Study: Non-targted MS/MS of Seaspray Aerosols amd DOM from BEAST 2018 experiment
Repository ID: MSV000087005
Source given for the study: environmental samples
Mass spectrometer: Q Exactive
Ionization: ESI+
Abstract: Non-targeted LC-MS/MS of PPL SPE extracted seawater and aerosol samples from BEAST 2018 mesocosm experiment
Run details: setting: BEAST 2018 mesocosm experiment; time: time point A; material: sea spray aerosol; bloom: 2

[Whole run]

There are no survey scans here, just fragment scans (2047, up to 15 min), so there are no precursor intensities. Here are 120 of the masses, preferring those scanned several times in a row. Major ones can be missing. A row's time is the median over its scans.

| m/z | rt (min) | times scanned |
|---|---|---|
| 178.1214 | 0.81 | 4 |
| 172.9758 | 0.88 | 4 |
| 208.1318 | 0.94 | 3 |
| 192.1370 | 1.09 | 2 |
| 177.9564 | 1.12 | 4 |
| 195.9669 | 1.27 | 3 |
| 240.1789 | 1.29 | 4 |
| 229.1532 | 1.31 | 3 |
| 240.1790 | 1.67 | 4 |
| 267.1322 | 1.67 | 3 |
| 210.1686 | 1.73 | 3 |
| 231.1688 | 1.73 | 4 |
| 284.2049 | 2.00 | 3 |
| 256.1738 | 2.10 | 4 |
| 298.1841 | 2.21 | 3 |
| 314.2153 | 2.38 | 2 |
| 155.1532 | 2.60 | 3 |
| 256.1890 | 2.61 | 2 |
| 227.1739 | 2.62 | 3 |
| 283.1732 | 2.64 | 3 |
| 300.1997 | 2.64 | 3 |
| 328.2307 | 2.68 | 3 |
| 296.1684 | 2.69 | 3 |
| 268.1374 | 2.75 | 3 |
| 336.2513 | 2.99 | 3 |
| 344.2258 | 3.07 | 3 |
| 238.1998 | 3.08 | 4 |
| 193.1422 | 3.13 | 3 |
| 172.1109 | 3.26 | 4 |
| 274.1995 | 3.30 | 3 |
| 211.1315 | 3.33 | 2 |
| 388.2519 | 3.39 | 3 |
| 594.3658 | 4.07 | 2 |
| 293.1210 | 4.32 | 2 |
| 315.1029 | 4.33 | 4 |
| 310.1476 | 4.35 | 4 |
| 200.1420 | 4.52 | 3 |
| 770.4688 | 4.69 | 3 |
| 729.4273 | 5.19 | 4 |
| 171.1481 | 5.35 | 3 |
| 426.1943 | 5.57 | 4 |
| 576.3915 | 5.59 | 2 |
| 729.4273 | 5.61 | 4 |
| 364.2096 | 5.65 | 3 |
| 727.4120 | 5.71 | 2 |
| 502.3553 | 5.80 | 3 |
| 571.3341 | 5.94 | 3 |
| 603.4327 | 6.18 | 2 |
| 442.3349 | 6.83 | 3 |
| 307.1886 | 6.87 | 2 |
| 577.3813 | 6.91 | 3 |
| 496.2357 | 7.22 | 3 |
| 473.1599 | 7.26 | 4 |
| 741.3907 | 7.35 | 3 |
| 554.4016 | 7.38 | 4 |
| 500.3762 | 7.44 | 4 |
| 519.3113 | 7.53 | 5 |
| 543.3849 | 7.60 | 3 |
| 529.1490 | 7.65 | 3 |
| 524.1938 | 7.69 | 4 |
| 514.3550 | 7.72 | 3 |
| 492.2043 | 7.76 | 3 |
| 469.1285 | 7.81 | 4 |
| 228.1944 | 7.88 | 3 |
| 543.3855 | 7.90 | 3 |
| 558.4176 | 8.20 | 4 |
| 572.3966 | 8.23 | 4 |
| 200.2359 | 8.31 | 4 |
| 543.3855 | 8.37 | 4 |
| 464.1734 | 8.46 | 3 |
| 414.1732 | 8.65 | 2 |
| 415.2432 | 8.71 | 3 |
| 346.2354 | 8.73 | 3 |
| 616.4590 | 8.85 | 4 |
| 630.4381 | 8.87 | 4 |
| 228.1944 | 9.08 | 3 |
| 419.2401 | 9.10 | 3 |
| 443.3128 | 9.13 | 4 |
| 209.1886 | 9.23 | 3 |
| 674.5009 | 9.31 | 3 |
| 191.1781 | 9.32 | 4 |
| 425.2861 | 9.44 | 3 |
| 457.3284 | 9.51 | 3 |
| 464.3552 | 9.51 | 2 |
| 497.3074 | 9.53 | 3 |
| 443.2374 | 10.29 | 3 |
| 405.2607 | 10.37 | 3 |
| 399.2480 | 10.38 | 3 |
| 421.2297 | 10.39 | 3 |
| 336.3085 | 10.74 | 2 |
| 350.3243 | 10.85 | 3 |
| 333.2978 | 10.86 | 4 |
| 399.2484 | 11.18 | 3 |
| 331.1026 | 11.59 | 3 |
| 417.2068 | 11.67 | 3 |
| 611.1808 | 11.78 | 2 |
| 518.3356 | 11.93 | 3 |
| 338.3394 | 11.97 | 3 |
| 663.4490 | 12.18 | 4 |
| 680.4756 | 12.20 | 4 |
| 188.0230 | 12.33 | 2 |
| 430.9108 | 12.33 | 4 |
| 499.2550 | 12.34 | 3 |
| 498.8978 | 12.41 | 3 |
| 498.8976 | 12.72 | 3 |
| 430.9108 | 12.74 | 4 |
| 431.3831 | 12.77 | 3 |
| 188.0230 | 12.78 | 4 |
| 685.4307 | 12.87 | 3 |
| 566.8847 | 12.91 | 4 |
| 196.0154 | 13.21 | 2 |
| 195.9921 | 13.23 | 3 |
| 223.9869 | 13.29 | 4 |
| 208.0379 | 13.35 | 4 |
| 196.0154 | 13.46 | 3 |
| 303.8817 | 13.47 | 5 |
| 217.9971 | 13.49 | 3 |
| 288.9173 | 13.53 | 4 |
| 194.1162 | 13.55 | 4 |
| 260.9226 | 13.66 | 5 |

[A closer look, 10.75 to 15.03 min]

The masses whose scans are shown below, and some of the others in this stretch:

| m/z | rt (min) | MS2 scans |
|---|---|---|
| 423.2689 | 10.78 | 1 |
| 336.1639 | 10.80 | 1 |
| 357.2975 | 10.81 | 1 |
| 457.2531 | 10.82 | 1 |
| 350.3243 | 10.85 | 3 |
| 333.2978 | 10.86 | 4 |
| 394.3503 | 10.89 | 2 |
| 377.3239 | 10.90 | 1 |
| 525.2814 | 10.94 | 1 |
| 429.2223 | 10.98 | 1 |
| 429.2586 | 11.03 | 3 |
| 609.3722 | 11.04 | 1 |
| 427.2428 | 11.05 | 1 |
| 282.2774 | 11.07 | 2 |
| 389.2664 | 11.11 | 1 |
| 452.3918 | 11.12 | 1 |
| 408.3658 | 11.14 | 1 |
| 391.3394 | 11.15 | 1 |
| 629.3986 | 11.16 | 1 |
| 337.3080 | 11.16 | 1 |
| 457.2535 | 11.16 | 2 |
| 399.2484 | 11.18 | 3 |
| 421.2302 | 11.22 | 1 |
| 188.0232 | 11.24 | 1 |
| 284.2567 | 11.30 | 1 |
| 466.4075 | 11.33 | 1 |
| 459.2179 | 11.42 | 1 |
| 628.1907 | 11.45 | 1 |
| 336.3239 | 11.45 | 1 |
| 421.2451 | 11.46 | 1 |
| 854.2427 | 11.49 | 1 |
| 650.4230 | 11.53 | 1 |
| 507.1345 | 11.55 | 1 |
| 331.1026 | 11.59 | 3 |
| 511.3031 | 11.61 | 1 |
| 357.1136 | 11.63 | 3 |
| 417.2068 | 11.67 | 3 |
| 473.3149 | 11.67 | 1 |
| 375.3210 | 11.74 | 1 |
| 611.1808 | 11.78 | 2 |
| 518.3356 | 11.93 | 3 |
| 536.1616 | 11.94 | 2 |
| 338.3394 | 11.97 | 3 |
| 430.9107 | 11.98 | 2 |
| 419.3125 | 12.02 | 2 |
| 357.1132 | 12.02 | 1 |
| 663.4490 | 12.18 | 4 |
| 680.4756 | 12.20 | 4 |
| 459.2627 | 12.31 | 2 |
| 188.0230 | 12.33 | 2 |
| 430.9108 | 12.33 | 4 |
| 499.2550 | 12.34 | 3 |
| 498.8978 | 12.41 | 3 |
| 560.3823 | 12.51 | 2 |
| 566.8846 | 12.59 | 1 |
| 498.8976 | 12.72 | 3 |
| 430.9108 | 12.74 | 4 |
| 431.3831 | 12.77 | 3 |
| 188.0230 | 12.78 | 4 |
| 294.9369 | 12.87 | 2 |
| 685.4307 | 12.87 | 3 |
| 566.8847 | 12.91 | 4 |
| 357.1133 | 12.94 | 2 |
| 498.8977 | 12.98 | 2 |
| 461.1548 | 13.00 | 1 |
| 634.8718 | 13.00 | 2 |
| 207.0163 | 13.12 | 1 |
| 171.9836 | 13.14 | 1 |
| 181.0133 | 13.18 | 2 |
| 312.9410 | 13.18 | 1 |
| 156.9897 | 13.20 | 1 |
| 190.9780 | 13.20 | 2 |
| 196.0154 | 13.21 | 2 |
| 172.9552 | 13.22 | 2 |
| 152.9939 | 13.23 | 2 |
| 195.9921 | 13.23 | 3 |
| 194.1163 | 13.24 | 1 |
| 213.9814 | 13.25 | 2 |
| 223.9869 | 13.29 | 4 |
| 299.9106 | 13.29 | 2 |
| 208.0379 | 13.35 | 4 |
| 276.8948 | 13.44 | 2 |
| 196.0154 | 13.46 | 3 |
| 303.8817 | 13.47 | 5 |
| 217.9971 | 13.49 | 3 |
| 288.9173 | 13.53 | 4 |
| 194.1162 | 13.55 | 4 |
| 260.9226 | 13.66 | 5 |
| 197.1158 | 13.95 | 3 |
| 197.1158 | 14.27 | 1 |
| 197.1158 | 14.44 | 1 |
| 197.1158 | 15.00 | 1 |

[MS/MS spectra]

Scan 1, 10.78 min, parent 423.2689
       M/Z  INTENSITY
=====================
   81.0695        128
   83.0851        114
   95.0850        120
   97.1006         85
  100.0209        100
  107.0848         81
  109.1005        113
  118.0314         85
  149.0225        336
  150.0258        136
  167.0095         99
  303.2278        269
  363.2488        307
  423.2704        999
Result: Ion C22H40NaO6+, likely [M+Na]+ of C22H40O6; structure open.
Assigned peaks:
- 81.0695 = C6H9+
- 83.0851 = C6H11+
- 95.0850 = C7H11+
- 97.1006 = C7H13+
- 107.0848 = C8H11+
- 109.1005 = C8H13+
- 149.0225 = C8H5O3+
- 303.2278 = C18H32NaO2+
- 363.2488 = C20H36NaO4+
- 423.2704 = C22H40NaO6+ (precursor)

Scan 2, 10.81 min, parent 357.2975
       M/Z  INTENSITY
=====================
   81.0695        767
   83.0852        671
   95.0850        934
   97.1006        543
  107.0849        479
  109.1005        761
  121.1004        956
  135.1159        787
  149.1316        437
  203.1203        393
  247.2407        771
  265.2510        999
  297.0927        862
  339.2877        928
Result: [M+H]+ of MG 18:1, C21H40O4; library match, given at the level the spectrum supports. (monoacylglycerol).
Assigned peaks:
- 81.0695 = C6H9+
- 83.0852 = C6H11+
- 95.0850 = C7H11+
- 97.1006 = C7H13+
- 107.0849 = C8H11+
- 109.1005 = C8H13+
- 121.1004 = C9H13+
- 135.1159 = C10H15+
- 149.1316 = C11H17+
- 247.2407 = C18H31+
- 265.2510 = C18H33O+
- 339.2877 = C21H39O3+

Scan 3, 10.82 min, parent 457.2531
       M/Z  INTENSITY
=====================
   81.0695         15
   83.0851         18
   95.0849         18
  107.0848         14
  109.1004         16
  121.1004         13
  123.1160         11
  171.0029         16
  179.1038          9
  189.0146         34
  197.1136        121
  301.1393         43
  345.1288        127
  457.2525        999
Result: Ion C25H38NaO6+, likely [M+Na]+ of C25H38O6; structure open. Class: Benzene and substituted derivatives.
Assigned peaks:
- 81.0695 = C6H9+
- 83.0851 = C6H11+
- 95.0849 = C7H11+
- 107.0848 = C8H11+
- 109.1004 = C8H13+
- 121.1004 = C9H13+
- 123.1160 = C9H15+
- 179.1038 = C9H16NaO2+
- 189.0146 = C8H6NaO4+
- 197.1136 = C9H18NaO3+
- 301.1393 = C16H22NaO4+
- 345.1288 = C17H22NaO6+
- 457.2525 = C25H38NaO6+ (precursor)

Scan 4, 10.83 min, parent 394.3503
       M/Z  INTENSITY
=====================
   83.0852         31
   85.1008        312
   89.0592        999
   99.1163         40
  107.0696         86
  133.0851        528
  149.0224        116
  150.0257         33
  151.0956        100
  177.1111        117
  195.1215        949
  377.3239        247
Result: Ion C21H48NO5+, likely [M+NH4]+ of C21H44O5; structure open. Class: Organooxygen compounds.
Assigned peaks:
- 85.1008 = C6H13+
- 107.0696 = C4H11O3+
- 151.0956 = C6H15O4+
- 195.1215 = C8H19O5+
- 377.3239 = C21H45O5+
Chance of each structure for C21H44O5 [M+NH4]+:
- 0.13 2-[2-[2-(2-tridecoxyethoxy)ethoxy]ethoxy]ethanol, CCCCCCCCCCCCCOCCOCCOCCOCCO
- 0.06 2-[2-[2-(2-tridecan-7-yloxyethoxy)ethoxy]ethoxy]ethanol, CCCCCCC(CCCCCC)OCCOCCOCCOCCO
- 0.04 CCCCCCCCCCCC(C)OCCOCCOCCOCCO (in silico)
- 0.77 other

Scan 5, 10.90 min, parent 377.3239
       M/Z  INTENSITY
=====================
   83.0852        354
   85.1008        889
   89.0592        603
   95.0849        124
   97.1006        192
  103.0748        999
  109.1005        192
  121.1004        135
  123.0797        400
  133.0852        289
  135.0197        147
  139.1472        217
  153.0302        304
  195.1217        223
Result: Comes out with scan 4, and together they fit one molecule, C21H44O5, as [M+NH4]+ there and [M+H]+ here. So this ion is probably C21H45O5+.
Assigned peaks:
- 83.0852 = C6H11+
- 85.1008 = C6H13+
- 95.0849 = C7H11+
- 97.1006 = C7H13+
- 103.0748 = C5H11O2+
- 109.1005 = C8H13+
- 121.1004 = C9H13+
- 123.0797 = C8H11O+
- 139.1472 = C10H19+
- 195.1217 = C8H19O5+

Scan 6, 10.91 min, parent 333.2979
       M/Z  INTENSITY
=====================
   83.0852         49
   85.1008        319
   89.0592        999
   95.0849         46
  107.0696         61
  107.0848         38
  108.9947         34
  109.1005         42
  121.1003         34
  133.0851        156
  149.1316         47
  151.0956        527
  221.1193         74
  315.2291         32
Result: The ion is C19H41O4+. Class: Organooxygen compounds.
Assigned peaks:
- 83.0852 = C6H11+
- 85.1008 = C6H13+
- 95.0849 = C7H11+
- 107.0696 = C4H11O3+
- 109.1005 = C8H13+
- 149.1316 = C11H17+
- 151.0956 = C6H15O4+

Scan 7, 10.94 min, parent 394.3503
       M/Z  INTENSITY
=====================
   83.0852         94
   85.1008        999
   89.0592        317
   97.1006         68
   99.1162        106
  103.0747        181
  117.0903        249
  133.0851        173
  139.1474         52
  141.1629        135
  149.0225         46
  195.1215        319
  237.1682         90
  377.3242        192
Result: Ion C21H48NO5+, likely [M+NH4]+ of C21H44O5; structure open. Class: Organooxygen compounds.
Assigned peaks:
- 83.0852 = C6H11+
- 85.1008 = C6H13+
- 97.1006 = C7H13+
- 99.1162 = C7H15+
- 103.0747 = C5H11O2+
- 117.0903 = C6H13O2+
- 139.1474 = C10H19+
- 141.1629 = C10H21+
- 195.1215 = C8H19O5+
- 237.1682 = C11H25O5+
- 377.3242 = C21H45O5+

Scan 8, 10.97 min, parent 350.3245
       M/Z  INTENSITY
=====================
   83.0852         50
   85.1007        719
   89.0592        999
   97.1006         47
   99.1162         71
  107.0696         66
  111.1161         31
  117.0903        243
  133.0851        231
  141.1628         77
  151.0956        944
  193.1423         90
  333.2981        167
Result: Ion C19H44NO4+, likely [M+NH4]+ of C19H40O4; structure open. Class: Organooxygen compounds.
Assigned peaks:
- 83.0852 = C6H11+
- 85.1007 = C6H13+
- 97.1006 = C7H13+
- 99.1162 = C7H15+
- 107.0696 = C4H11O3+
- 117.0903 = C6H13O2+
- 141.1628 = C10H21+
- 151.0956 = C6H15O4+
- 193.1423 = C9H21O4+
- 333.2981 = C19H41O4+
Chance of each structure for C19H40O4 [M+NH4]+:
- 0.46 2-[2-(2-tridecoxyethoxy)ethoxy]ethanol, CCCCCCCCCCCCCOCCOCCOCCO
- 0.05 2-[2-[2-(11-methyldodecoxy)ethoxy]ethoxy]ethanol, CC(C)CCCCCCCCCCOCCOCCOCCO
- 0.03 CCCCCCCCCCCCOCCCOCCOCCO (in silico)
- 0.46 other

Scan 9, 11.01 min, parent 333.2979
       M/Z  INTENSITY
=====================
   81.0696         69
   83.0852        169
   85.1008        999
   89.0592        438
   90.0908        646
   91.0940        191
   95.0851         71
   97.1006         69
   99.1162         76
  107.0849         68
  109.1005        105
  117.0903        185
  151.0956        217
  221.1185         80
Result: Comes out with scan 8, and the two masses fit one molecule, C19H40O4, as [M+NH4]+ there and [M+H]+ here. So this ion is probably C19H41O4+.
Assigned peaks:
- 81.0696 = C6H9+
- 83.0852 = C6H11+
- 85.1008 = C6H13+
- 95.0851 = C7H11+
- 97.1006 = C7H13+
- 99.1162 = C7H15+
- 107.0849 = C8H11+
- 109.1005 = C8H13+
- 117.0903 = C6H13O2+
- 151.0956 = C6H15O4+
Chance of each structure for C19H40O4 [M+H]+:
- 0.26 1-[1-(1-decoxypropan-2-yloxy)propan-2-yloxy]propan-2-ol, CCCCCCCCCCOCC(C)OCC(C)OCC(C)O
- 0.11 2-[2-(2-tridecoxyethoxy)ethoxy]ethanol, CCCCCCCCCCCCCOCCOCCOCCO
- 0.03 CC(CO)OCC(C)OCC(C)OC(C)(C)C(C)CC(C)(C)C
- 0.60 other

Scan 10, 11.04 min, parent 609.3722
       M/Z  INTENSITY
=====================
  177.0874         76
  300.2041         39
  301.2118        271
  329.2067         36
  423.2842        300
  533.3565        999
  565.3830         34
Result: Ion C35H54NaO7+, likely [M+Na]+ of C35H54O7; structure open.
Assigned peaks:
- 177.0874 = C9H14NaO2+
- 301.2118 = C18H30NaO2+
- 423.2842 = C26H40NaO3+
- 533.3565 = C33H50NaO4+

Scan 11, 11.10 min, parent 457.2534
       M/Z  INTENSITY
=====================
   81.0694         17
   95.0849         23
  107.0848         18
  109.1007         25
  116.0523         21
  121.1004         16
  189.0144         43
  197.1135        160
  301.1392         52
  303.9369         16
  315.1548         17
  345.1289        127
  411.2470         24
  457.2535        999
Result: Ion C25H38NaO6+, likely [M+Na]+ of C25H38O6; structure open. Class: Benzene and substituted derivatives.
Assigned peaks:
- 81.0694 = C6H9+
- 95.0849 = C7H11+
- 107.0848 = C8H11+
- 109.1007 = C8H13+
- 121.1004 = C9H13+
- 189.0144 = C8H6NaO4+
- 197.1135 = C9H18NaO3+
- 301.1392 = C16H22NaO4+
- 315.1548 = C17H24NaO4+
- 345.1289 = C17H22NaO6+
- 411.2470 = C24H36NaO4+
- 457.2535 = C25H38NaO6+ (precursor)

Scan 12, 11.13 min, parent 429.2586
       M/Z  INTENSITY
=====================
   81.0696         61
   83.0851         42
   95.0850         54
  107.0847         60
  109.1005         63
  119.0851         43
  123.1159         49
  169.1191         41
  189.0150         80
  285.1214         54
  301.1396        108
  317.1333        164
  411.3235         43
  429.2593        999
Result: Ion C24H38NaO5+, likely [M+Na]+ of C24H38O5; structure open.
Assigned peaks:
- 81.0696 = C6H9+
- 83.0851 = C6H11+
- 95.0850 = C7H11+
- 107.0847 = C8H11+
- 109.1005 = C8H13+
- 119.0851 = C9H11+
- 123.1159 = C9H15+
- 169.1191 = C8H18NaO2+
- 189.0150 = C8H6NaO4+
- 301.1396 = C16H22NaO4+
- 317.1333 = C16H22NaO5+
- 429.2593 = C24H38NaO5+ (precursor)

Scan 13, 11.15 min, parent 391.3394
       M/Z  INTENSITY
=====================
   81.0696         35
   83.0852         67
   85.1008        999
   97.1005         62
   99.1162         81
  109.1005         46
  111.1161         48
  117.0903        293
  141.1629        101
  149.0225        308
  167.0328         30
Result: Ion C22H47O5+, likely [M+H]+ of C22H46O5; structure open. Class: Organooxygen compounds.
Assigned peaks:
- 83.0852 = C6H11+
- 85.1008 = C6H13+
- 97.1005 = C7H13+
- 99.1162 = C7H15+
- 109.1005 = C8H13+
- 111.1161 = C8H15+
- 117.0903 = C6H13O2+
- 141.1629 = C10H21+

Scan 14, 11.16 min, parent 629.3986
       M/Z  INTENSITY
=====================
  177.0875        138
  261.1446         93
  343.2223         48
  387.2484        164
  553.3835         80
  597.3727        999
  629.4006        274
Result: Ion C35H58NaO8+, likely [M+Na]+ of C35H58O8; structure open.
Assigned peaks:
- 177.0875 = C9H14NaO2+
- 261.1446 = C14H22NaO3+
- 343.2223 = C20H32NaO3+
- 387.2484 = C22H36NaO4+
- 597.3727 = C34H54NaO7+
- 629.4006 = C35H58NaO8+ (precursor)

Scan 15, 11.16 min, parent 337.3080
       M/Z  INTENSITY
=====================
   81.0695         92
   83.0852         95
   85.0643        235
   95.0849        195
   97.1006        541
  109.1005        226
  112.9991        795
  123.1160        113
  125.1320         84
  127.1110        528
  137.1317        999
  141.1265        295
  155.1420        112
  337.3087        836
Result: The ion is C22H41O2+.
Assigned peaks:
- 81.0695 = C6H9+
- 83.0852 = C6H11+
- 85.0643 = C5H9O+
- 95.0849 = C7H11+
- 97.1006 = C7H13+
- 109.1005 = C8H13+
- 123.1160 = C9H15+
- 125.1320 = C9H17+
- 127.1110 = C8H15O+
- 137.1317 = C10H17+
- 141.1265 = C9H17O+
- 155.1420 = C10H19O+
- 337.3087 = C22H41O2+ (precursor)

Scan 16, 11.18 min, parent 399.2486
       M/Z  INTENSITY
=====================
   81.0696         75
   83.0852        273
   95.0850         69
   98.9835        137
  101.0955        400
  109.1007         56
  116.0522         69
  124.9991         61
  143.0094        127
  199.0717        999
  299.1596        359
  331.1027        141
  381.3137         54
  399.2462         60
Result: Tentative: Tri(butoxyethyl)phosphate (C18H39O7P, [M+H]+), CCCCOCCOP(=O)(OCCOCCCC)OCCOCCCC, or a close isomer. Belongs to Organic phosphoric acids and derivatives.
Assigned peaks:
- 83.0852 = C6H11+
- 98.9835 = H4O4P+
- 101.0955 = C6H13O+
- 124.9991 = C2H6O4P+
- 143.0094 = C2H8O5P+
- 199.0717 = C6H16O5P+
- 299.1596 = C12H28O6P+
- 399.2462 = C18H40O7P+ (precursor)

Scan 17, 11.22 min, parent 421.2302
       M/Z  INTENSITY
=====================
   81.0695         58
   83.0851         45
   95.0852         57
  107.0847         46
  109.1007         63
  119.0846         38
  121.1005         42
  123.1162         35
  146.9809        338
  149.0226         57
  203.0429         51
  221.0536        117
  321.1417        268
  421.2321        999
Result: Comes out with scan 16, and together they fit one molecule, C18H39O7P, as [M+H]+ there and [M+Na]+ here. [M+Na]+ of C18H39O7P, probably Tri(butoxyethyl)phosphate, CCCCOCCOP(=O)(OCCOCCCC)OCCOCCCC. Class: Organic phosphoric acids and derivatives.
Assigned peaks:
- 81.0695 = C6H9+
- 83.0851 = C6H11+
- 95.0852 = C7H11+
- 107.0847 = C8H11+
- 109.1007 = C8H13+
- 119.0846 = C9H11+
- 121.1005 = C9H13+
- 123.1162 = C9H15+
- 146.9809 = C2H5NaO4P+
- 203.0429 = C6H13NaO4P+
- 221.0536 = C6H15NaO5P+
- 321.1417 = C12H27NaO6P+
- 421.2321 = C18H39NaO7P+ (precursor)
Chance of each structure for C18H39O7P [M+Na]+:
- 0.77 Tri(butoxyethyl)phosphate, CCCCOCCOP(=O)(OCCOCCCC)OCCOCCCC
- 0.07 tris(6-hydroxyhexyl) phosphate, O=P(OCCCCCCO)(OCCCCCCO)OCCCCCCO
- 0.04 tris[2-(2-methylpropoxy)ethyl] phosphate, CC(C)COCCOP(=O)(OCCOCC(C)C)OCCOCC(C)C
- 0.12 other

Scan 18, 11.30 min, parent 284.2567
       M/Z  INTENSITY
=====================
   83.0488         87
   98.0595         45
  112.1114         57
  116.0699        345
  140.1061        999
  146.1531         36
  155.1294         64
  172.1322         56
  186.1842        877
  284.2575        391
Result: Ion C17H34NO2+, likely [M+H]+ of C17H33NO2; structure open.
Assigned peaks:
- 83.0488 = C5H7O+
- 98.0595 = C5H8NO+
- 112.1114 = C7H14N+
- 116.0699 = C5H10NO2+
- 140.1061 = C8H14NO+
- 172.1322 = C9H18NO2+
- 186.1842 = C11H24NO+
- 284.2575 = C17H34NO2+ (precursor)
Chance of each structure for C17H33NO2 [M+H]+:
- 0.45 2,2,6,6-tetramethyl-1-octoxypiperidin-4-one, CCCCCCCCON1C(C)(C)CC(=O)CC1(C)C
- 0.03 2,2,6,6-tetramethyl-1-octan-2-yloxypiperidin-4-one, CCCCCCC(C)ON1C(C)(C)CC(=O)CC1(C)C
- 0.52 other

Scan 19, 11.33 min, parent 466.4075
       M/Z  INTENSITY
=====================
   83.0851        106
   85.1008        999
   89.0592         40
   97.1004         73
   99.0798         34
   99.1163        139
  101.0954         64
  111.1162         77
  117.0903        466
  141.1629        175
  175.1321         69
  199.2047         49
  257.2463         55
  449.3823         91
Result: Ion C25H56NO6+, likely [M+NH4]+ of C25H52O6; structure open. Class: Organooxygen compounds.
Assigned peaks:
- 83.0851 = C6H11+
- 85.1008 = C6H13+
- 97.1004 = C7H13+
- 99.1163 = C7H15+
- 101.0954 = C6H13O+
- 111.1162 = C8H15+
- 117.0903 = C6H13O2+
- 141.1629 = C10H21+
- 175.1321 = C9H19O3+
- 199.2047 = C13H27O+
Chance of each structure for C25H52O6 [M+NH4]+:
- 0.19 CCCCCCCCCCOCC(C)OCC(C)OCC(C)OCC(C)OCC(C)O (in silico)
- 0.04 CCCCCCCCCCOC(C)COC(C)COC(C)COC(C)COC(C)CO
- 0.77 other

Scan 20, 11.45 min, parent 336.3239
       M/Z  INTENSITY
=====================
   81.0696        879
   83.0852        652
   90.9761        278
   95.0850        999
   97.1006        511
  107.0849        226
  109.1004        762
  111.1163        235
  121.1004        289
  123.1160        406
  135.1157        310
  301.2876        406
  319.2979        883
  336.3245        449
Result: Ion C22H42NO+, likely [M+H]+ of C22H41NO; structure open.
Assigned peaks:
- 81.0696 = C6H9+
- 83.0852 = C6H11+
- 95.0850 = C7H11+
- 97.1006 = C7H13+
- 107.0849 = C8H11+
- 109.1004 = C8H13+
- 111.1163 = C8H15+
- 121.1004 = C9H13+
- 123.1160 = C9H15+
- 135.1157 = C10H15+
- 301.2876 = C22H37+
- 319.2979 = C22H39O+
- 336.3245 = C22H42NO+ (precursor)

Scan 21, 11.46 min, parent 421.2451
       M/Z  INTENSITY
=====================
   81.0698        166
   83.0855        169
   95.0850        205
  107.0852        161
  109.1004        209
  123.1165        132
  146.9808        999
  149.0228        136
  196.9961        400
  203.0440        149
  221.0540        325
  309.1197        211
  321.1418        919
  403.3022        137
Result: Ion C22H39NaO4P+, likely [M+Na]+ of C22H39O4P; structure open. Class: Organic phosphoric acids and derivatives. This ion alone may not settle the call.
Assigned peaks:
- 81.0698 = C6H9+
- 83.0855 = C6H11+
- 95.0850 = C7H11+
- 107.0852 = C8H11+
- 109.1004 = C8H13+
- 123.1165 = C9H15+
- 146.9808 = C2H5NaO4P+
- 196.9961 = C6H7NaO4P+
- 203.0440 = C6H13NaO4P+
- 309.1197 = C14H23NaO4P+

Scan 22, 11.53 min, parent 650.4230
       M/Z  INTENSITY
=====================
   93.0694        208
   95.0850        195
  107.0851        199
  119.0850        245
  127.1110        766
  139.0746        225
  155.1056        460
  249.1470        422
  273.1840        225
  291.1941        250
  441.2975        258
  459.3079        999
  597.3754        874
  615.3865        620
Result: Ion C36H60NO9+, likely [M+NH4]+ of C36H56O9; structure open.
Assigned peaks:
- 93.0694 = C7H9+
- 95.0850 = C7H11+
- 107.0851 = C8H11+
- 119.0850 = C9H11+
- 127.1110 = C8H15O+
- 139.0746 = C8H11O2+
- 155.1056 = C9H15O2+
- 249.1470 = C15H21O3+
- 273.1840 = C18H25O2+
- 291.1941 = C18H27O3+
- 441.2975 = C28H41O4+
- 459.3079 = C28H43O5+
- 597.3754 = C36H53O7+
- 615.3865 = C36H55O8+

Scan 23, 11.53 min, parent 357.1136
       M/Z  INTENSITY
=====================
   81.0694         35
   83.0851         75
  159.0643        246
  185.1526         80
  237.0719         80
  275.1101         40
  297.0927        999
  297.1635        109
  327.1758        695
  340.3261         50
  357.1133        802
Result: Ion C14H22NaO9+, likely [M+Na]+ of C14H22O9; structure open.
Assigned peaks:
- 83.0851 = C6H11+
- 159.0643 = C7H11O4+
- 185.1526 = C11H21O2+
- 237.0719 = C10H14NaO5+
- 275.1101 = C12H19O7+
- 297.0927 = C12H18NaO7+
- 357.1133 = C14H22NaO9+ (precursor)
Chance of each structure for C14H22O9 [M+Na]+:
- 0.37 [2-acetyloxy-3-(2,3-diacetyloxypropoxy)propyl] acetate, CC(=O)OCC(COCC(COC(C)=O)OC(C)=O)OC(C)=O
- 0.12 CC(=O)OCC(COC(C)=O)OC(COC(C)=O)COC(C)=O
- 0.09 CC(=O)OCC(COC(C)=O)OCC(COC(C)=O)OC(C)=O
- 0.03 CC(=O)OC(OC(C)=O)C(C)OC(C)C(OC(C)=O)OC(C)=O
- 0.39 other

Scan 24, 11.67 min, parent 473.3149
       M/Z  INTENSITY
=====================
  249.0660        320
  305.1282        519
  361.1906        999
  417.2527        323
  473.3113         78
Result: Ion C29H46O3P+, likely [M+H]+ of C29H45O3P; structure open. Class: Benzene and substituted derivatives.
Assigned peaks:
- 249.0660 = C13H14O3P+
- 305.1282 = C17H22O3P+
- 361.1906 = C21H30O3P+
- 417.2527 = C25H38O3P+
- 473.3113 = C29H46O3P+ (precursor)
Chance of each structure for C29H45O3P [M+H]+:
- 0.25 CC(C)(C)c1ccc(OP(C)(=O)Oc2ccc(C(C)(C)C)cc2C(C)(C)C)c(C(C)(C)C)c1
- 0.14 bis(2,4-ditert-butylphenyl) methyl phosphite, COP(Oc1ccc(C(C)(C)C)cc1C(C)(C)C)Oc1ccc(C(C)(C)C)cc1C(C)(C)C
- 0.11 Cc1cc(C(C)(C)C)c(OP(O)Oc2ccc(C(C)(C)C)cc2C(C)(C)C)c(C(C)(C)C)c1
- 0.50 other

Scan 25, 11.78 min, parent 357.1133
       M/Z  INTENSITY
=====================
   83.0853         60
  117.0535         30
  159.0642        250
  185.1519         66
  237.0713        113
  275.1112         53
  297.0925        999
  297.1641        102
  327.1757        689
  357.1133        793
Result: Ion C14H22NaO9+, likely [M+Na]+ of C14H22O9; structure open.
Assigned peaks:
- 83.0853 = C6H11+
- 159.0642 = C7H11O4+
- 185.1519 = C11H21O2+
- 237.0713 = C10H14NaO5+
- 275.1112 = C12H19O7+
- 297.0925 = C12H18NaO7+
- 357.1133 = C14H22NaO9+ (precursor)
Chance of each structure for C14H22O9 [M+Na]+:
- 0.37 [2-acetyloxy-3-(2,3-diacetyloxypropoxy)propyl] acetate, CC(=O)OCC(COCC(COC(C)=O)OC(C)=O)OC(C)=O
- 0.12 CC(=O)OCC(COC(C)=O)OC(COC(C)=O)COC(C)=O
- 0.09 CC(=O)OCC(COC(C)=O)OCC(COC(C)=O)OC(C)=O
- 0.03 CC(=O)OC(OC(C)=O)C(C)OC(C)C(OC(C)=O)OC(C)=O
- 0.39 other

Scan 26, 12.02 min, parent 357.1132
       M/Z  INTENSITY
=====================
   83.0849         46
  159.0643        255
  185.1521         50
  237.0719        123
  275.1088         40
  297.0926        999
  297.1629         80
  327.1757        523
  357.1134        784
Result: Ion C14H22NaO9+, likely [M+Na]+ of C14H22O9; structure open.
Assigned peaks:
- 83.0849 = C6H11+
- 159.0643 = C7H11O4+
- 185.1521 = C11H21O2+
- 237.0719 = C10H14NaO5+
- 297.0926 = C12H18NaO7+
- 357.1134 = C14H22NaO9+ (precursor)
Chance of each structure for C14H22O9 [M+Na]+:
- 0.37 [2-acetyloxy-3-(2,3-diacetyloxypropoxy)propyl] acetate, CC(=O)OCC(COCC(COC(C)=O)OC(C)=O)OC(C)=O
- 0.12 CC(=O)OCC(COC(C)=O)OC(COC(C)=O)COC(C)=O
- 0.09 CC(=O)OCC(COC(C)=O)OCC(COC(C)=O)OC(C)=O
- 0.03 CC(=O)OC(OC(C)=O)C(C)OC(C)C(OC(C)=O)OC(C)=O
- 0.39 other

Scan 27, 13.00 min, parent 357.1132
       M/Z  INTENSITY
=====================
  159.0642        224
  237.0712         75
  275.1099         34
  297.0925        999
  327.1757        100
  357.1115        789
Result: Ion C14H22NaO9+, likely [M+Na]+ of C14H22O9; structure open.
Assigned peaks:
- 159.0642 = C7H11O4+
- 237.0712 = C10H14NaO5+
- 297.0925 = C12H18NaO7+
- 357.1115 = C14H22NaO9+ (precursor)
Chance of each structure for C14H22O9 [M+Na]+:
- 0.37 [2-acetyloxy-3-(2,3-diacetyloxypropoxy)propyl] acetate, CC(=O)OCC(COCC(COC(C)=O)OC(C)=O)OC(C)=O
- 0.12 CC(=O)OCC(COC(C)=O)OC(COC(C)=O)COC(C)=O
- 0.09 CC(=O)OCC(COC(C)=O)OCC(COC(C)=O)OC(C)=O
- 0.03 CC(=O)OC(OC(C)=O)C(C)OC(C)C(OC(C)=O)OC(C)=O
- 0.39 other

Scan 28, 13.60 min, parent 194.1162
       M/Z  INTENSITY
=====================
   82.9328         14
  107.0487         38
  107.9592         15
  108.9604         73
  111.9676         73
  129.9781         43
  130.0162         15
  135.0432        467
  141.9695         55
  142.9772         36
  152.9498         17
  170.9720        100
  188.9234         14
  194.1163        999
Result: The ion is C11H16NO2+.
Assigned peaks:
- 107.0487 = C7H7O+
- 135.0432 = C8H7O2+
- 194.1163 = C11H16NO2+ (precursor)
Chance of each structure for C11H16NO2 [M]+:
- 0.30 (4-carboxyphenyl)methyl-trimethylazanium, C[N+](C)(C)Cc1ccc(C(=O)O)cc1
- 0.70 other

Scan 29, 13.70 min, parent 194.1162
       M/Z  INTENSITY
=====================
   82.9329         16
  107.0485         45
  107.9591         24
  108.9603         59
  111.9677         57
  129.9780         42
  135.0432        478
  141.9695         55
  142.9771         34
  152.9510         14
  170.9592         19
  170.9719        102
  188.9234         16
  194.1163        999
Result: The ion is C11H16NO2+.
Assigned peaks:
- 107.0485 = C7H7O+
- 135.0432 = C8H7O2+
- 194.1163 = C11H16NO2+ (precursor)
Chance of each structure for C11H16NO2 [M]+:
- 0.30 (4-carboxyphenyl)methyl-trimethylazanium, C[N+](C)(C)Cc1ccc(C(=O)O)cc1
- 0.70 other

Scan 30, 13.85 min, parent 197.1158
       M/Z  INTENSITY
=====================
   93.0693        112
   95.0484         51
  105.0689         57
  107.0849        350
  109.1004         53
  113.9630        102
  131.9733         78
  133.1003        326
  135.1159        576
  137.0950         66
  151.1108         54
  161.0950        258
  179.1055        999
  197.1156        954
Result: Loliolide, C11H16O3, [M+H]+, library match (level 2). SMILES CC1(C)CC(O)CC2(C)OC(=O)C=C12 Stereochemistry is not determined. Class: Organoheterocyclic compounds / Benzofurans.
Assigned peaks:
- 93.0693 = C7H9+
- 95.0484 = C6H7O+
- 105.0689 = C8H9+
- 107.0849 = C8H11+
- 109.1004 = C8H13+
- 133.1003 = C10H13+
- 135.1159 = C10H15+
- 137.0950 = C9H13O+
- 151.1108 = C10H15O+
- 161.0950 = C11H13O+
- 179.1055 = C11H15O2+
- 197.1156 = C11H17O3+ (precursor)

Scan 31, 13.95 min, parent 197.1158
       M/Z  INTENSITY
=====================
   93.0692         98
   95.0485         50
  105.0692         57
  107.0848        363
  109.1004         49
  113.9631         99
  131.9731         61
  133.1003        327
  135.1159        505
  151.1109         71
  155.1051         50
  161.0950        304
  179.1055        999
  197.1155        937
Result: Level 2: Loliolide | C11H16O3 | [M+H]+ | CC1(C)CC(O)CC2(C)OC(=O)C=C12. Compound class: Organoheterocyclic compounds > Benzofurans.
Assigned peaks:
- 93.0692 = C7H9+
- 95.0485 = C6H7O+
- 105.0692 = C8H9+
- 107.0848 = C8H11+
- 109.1004 = C8H13+
- 133.1003 = C10H13+
- 135.1159 = C10H15+
- 151.1109 = C10H15O+
- 161.0950 = C11H13O+
- 179.1055 = C11H15O2+
- 197.1155 = C11H17O3+ (precursor)

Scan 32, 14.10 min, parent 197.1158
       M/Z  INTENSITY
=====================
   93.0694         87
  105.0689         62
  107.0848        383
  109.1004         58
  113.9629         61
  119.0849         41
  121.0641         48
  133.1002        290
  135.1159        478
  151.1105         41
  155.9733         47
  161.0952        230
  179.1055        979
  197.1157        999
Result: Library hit: Loliolide; C11H16O3; [M+H]+; CC1(C)CC(O)CC2(C)OC(=O)C=C12. Class: Benzofurans.
Assigned peaks:
- 93.0694 = C7H9+
- 105.0689 = C8H9+
- 107.0848 = C8H11+
- 109.1004 = C8H13+
- 119.0849 = C9H11+
- 121.0641 = C8H9O+
- 133.1002 = C10H13+
- 135.1159 = C10H15+
- 151.1105 = C10H15O+
- 161.0952 = C11H13O+
- 179.1055 = C11H15O2+
- 197.1157 = C11H17O3+ (precursor)

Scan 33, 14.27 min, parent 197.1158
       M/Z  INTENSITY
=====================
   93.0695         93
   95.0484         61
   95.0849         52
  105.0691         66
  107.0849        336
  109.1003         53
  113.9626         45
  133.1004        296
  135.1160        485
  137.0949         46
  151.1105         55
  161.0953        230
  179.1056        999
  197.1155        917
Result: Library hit: Loliolide; C11H16O3; [M+H]+; CC1(C)CC(O)CC2(C)OC(=O)C=C12. Compound class: Organoheterocyclic compounds > Benzofurans.
Assigned peaks:
- 93.0695 = C7H9+
- 95.0484 = C6H7O+
- 95.0849 = C7H11+
- 105.0691 = C8H9+
- 107.0849 = C8H11+
- 109.1003 = C8H13+
- 133.1004 = C10H13+
- 135.1160 = C10H15+
- 137.0949 = C9H13O+
- 151.1105 = C10H15O+
- 161.0953 = C11H13O+
- 179.1056 = C11H15O2+
- 197.1155 = C11H17O3+ (precursor)

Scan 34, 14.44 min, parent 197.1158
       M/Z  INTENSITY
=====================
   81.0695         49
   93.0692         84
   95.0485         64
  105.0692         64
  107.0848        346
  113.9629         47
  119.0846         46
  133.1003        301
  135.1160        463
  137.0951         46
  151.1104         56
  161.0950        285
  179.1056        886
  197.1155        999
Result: Loliolide, C11H16O3, [M+H]+, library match (level 2). SMILES CC1(C)CC(O)CC2(C)OC(=O)C=C12 Stereochemistry is not determined. Belongs to Benzofurans.
Assigned peaks:
- 81.0695 = C6H9+
- 93.0692 = C7H9+
- 95.0485 = C6H7O+
- 105.0692 = C8H9+
- 107.0848 = C8H11+
- 119.0846 = C9H11+
- 133.1003 = C10H13+
- 135.1160 = C10H15+
- 137.0951 = C9H13O+
- 151.1104 = C10H15O+
- 161.0950 = C11H13O+
- 179.1056 = C11H15O2+
- 197.1155 = C11H17O3+ (precursor)

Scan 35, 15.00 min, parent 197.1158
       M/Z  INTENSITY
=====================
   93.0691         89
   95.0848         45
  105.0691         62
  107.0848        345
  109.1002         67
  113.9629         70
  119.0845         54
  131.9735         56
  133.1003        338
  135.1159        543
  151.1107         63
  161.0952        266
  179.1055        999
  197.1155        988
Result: [M+H]+, C11H16O3, CC1(C)CC(O)CC2(C)OC(=O)C=C12, Loliolide [level 2]. (Benzofurans).
Assigned peaks:
- 93.0691 = C7H9+
- 95.0848 = C7H11+
- 105.0691 = C8H9+
- 107.0848 = C8H11+
- 109.1002 = C8H13+
- 119.0845 = C9H11+
- 133.1003 = C10H13+
- 135.1159 = C10H15+
- 151.1107 = C10H15O+
- 161.0952 = C11H13O+
- 179.1055 = C11H15O2+
- 197.1155 = C11H17O3+ (precursor)

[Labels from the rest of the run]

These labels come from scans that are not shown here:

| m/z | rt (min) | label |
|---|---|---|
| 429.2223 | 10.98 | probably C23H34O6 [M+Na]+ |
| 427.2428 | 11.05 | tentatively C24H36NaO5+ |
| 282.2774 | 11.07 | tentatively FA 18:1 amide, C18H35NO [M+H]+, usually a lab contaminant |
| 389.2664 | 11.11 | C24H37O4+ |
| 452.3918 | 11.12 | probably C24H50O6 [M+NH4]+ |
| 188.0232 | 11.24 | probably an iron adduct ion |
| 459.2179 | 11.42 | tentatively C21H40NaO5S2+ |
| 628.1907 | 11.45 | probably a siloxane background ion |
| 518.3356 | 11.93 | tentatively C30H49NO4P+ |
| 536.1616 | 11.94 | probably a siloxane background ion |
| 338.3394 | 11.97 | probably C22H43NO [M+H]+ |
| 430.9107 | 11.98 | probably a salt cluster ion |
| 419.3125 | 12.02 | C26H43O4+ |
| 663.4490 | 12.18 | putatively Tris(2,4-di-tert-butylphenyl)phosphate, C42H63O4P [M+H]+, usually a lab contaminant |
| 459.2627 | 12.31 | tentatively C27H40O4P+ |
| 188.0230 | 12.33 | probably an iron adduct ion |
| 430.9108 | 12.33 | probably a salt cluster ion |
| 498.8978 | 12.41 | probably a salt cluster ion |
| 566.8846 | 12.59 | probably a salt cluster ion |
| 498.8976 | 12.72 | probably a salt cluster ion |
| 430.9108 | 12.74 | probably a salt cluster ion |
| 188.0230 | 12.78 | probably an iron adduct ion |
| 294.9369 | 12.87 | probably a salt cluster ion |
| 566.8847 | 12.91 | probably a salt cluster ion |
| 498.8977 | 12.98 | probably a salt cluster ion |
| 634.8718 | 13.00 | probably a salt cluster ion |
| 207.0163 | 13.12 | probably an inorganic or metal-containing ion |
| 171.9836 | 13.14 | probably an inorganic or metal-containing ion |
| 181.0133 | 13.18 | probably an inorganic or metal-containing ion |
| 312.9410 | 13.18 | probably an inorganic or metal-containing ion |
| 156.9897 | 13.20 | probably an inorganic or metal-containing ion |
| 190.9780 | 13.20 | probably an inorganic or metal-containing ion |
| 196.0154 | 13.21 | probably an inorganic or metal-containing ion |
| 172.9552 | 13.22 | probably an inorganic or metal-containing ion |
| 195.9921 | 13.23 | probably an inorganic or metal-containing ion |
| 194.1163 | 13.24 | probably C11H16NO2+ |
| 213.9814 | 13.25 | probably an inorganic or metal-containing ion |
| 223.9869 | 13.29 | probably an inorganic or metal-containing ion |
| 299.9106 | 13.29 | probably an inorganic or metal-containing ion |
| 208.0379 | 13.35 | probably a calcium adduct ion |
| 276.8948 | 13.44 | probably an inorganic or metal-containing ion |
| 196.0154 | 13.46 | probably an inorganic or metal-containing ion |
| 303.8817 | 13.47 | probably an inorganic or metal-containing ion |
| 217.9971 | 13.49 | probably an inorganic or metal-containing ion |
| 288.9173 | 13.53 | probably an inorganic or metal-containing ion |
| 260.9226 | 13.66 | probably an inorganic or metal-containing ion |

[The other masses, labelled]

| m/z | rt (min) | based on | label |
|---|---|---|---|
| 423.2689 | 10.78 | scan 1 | probably C22H40O6 [M+Na]+ |
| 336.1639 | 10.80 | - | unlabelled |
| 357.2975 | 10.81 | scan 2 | putatively MG 18:1, C21H40O4 [M+H]+ |
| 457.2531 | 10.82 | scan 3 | probably C25H38O6 [M+Na]+ |
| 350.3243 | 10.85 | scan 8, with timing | probably [M+NH4]+ of the molecule that gives 333.2978 (C19H40O4) |
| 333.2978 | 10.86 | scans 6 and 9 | probably C19H40O4 [M+H]+ |
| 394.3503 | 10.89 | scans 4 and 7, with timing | probably [M+NH4]+ of the molecule that gives 377.3239 (C21H44O5) |
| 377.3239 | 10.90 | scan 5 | probably C21H44O5 [M+H]+ |
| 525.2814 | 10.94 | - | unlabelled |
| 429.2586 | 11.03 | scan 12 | probably C24H38O5 [M+Na]+ |
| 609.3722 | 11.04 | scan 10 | probably C35H54O7 [M+Na]+ |
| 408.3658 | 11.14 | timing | probably [M+NH4]+ of the molecule that gives 391.3394 (C22H46O5) |
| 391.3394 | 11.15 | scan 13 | probably C22H46O5 [M+H]+ |
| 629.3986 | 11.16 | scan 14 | probably C35H58O8 [M+Na]+ |
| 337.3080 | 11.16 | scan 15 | C22H41O2+ |
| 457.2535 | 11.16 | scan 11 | probably C25H38O6 [M+Na]+ |
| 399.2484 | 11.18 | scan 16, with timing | probably [M+H]+ of the molecule that gives 421.2302 (likely Tri(butoxyethyl)phosphate), usually a lab contaminant |
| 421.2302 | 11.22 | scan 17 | likely Tri(butoxyethyl)phosphate, C18H39O7P [M+Na]+, usually a lab contaminant |
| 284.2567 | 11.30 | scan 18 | probably C17H33NO2 [M+H]+ |
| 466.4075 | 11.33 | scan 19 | probably C25H52O6 [M+NH4]+ |
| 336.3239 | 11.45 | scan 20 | probably C22H41NO [M+H]+ |
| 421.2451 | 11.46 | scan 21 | probably C22H39O4P [M+Na]+ |
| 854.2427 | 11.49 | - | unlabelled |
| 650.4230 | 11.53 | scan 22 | probably C36H56O9 [M+NH4]+ |
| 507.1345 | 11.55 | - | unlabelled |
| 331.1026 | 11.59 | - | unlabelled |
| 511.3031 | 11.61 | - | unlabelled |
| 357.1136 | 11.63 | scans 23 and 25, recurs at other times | probably C14H22O9 [M+Na]+ (perhaps background, or a peak's tail) |
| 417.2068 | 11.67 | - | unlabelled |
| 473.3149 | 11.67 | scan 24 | probably C29H45O3P [M+H]+ |
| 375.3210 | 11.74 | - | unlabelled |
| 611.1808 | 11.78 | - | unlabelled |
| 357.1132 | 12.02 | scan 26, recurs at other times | probably C14H22O9 [M+Na]+ (perhaps background, or a peak's tail) |
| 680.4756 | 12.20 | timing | probably [M+NH4]+ of the molecule that gives 663.4490 (putatively Tris(2,4-di-tert-butylphenyl)phosphate), usually a lab contaminant |
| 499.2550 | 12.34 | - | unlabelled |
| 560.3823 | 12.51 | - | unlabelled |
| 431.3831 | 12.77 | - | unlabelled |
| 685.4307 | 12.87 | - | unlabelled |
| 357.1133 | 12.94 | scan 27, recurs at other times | probably C14H22O9 [M+Na]+ (perhaps background, or a peak's tail) |
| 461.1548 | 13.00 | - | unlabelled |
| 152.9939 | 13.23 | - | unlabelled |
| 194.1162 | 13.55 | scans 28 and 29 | C11H16NO2+ |
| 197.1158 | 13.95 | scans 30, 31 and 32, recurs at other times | putatively Loliolide, C11H16O3 [M+H]+ (perhaps background, or a peak's tail) |
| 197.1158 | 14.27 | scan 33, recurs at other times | putatively Loliolide, C11H16O3 [M+H]+ (perhaps background, or a peak's tail) |
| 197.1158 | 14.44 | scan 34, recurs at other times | putatively Loliolide, C11H16O3 [M+H]+ (perhaps background, or a peak's tail) |
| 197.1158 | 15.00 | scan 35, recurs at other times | putatively Loliolide, C11H16O3 [M+H]+ (perhaps background, or a peak's tail) |

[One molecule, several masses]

- At 10.86 min, 2 masses probably come from one molecule, C19H40O4: 333.2978 [M+H]+ and 350.3243 [M+NH4]+.
- At 10.90 min, 2 masses probably come from one molecule, C21H44O5: 377.3239 [M+H]+ and 394.3503 [M+NH4]+.
- At 11.15 min, 2 masses probably come from one molecule, C22H46O5: 391.3394 [M+H]+ and 408.3658 [M+NH4]+.
- At 11.22 min, 2 masses probably come from one molecule, likely Tri(butoxyethyl)phosphate (C18H39O7P), usually a lab contaminant: 421.2302 [M+Na]+ and 399.2484 [M+H]+.
- At 12.18 min, 2 masses probably come from one molecule, putatively Tris(2,4-di-tert-butylphenyl)phosphate (C42H63O4P), usually a lab contaminant: 663.4490 [M+H]+ and 680.4756 [M+NH4]+.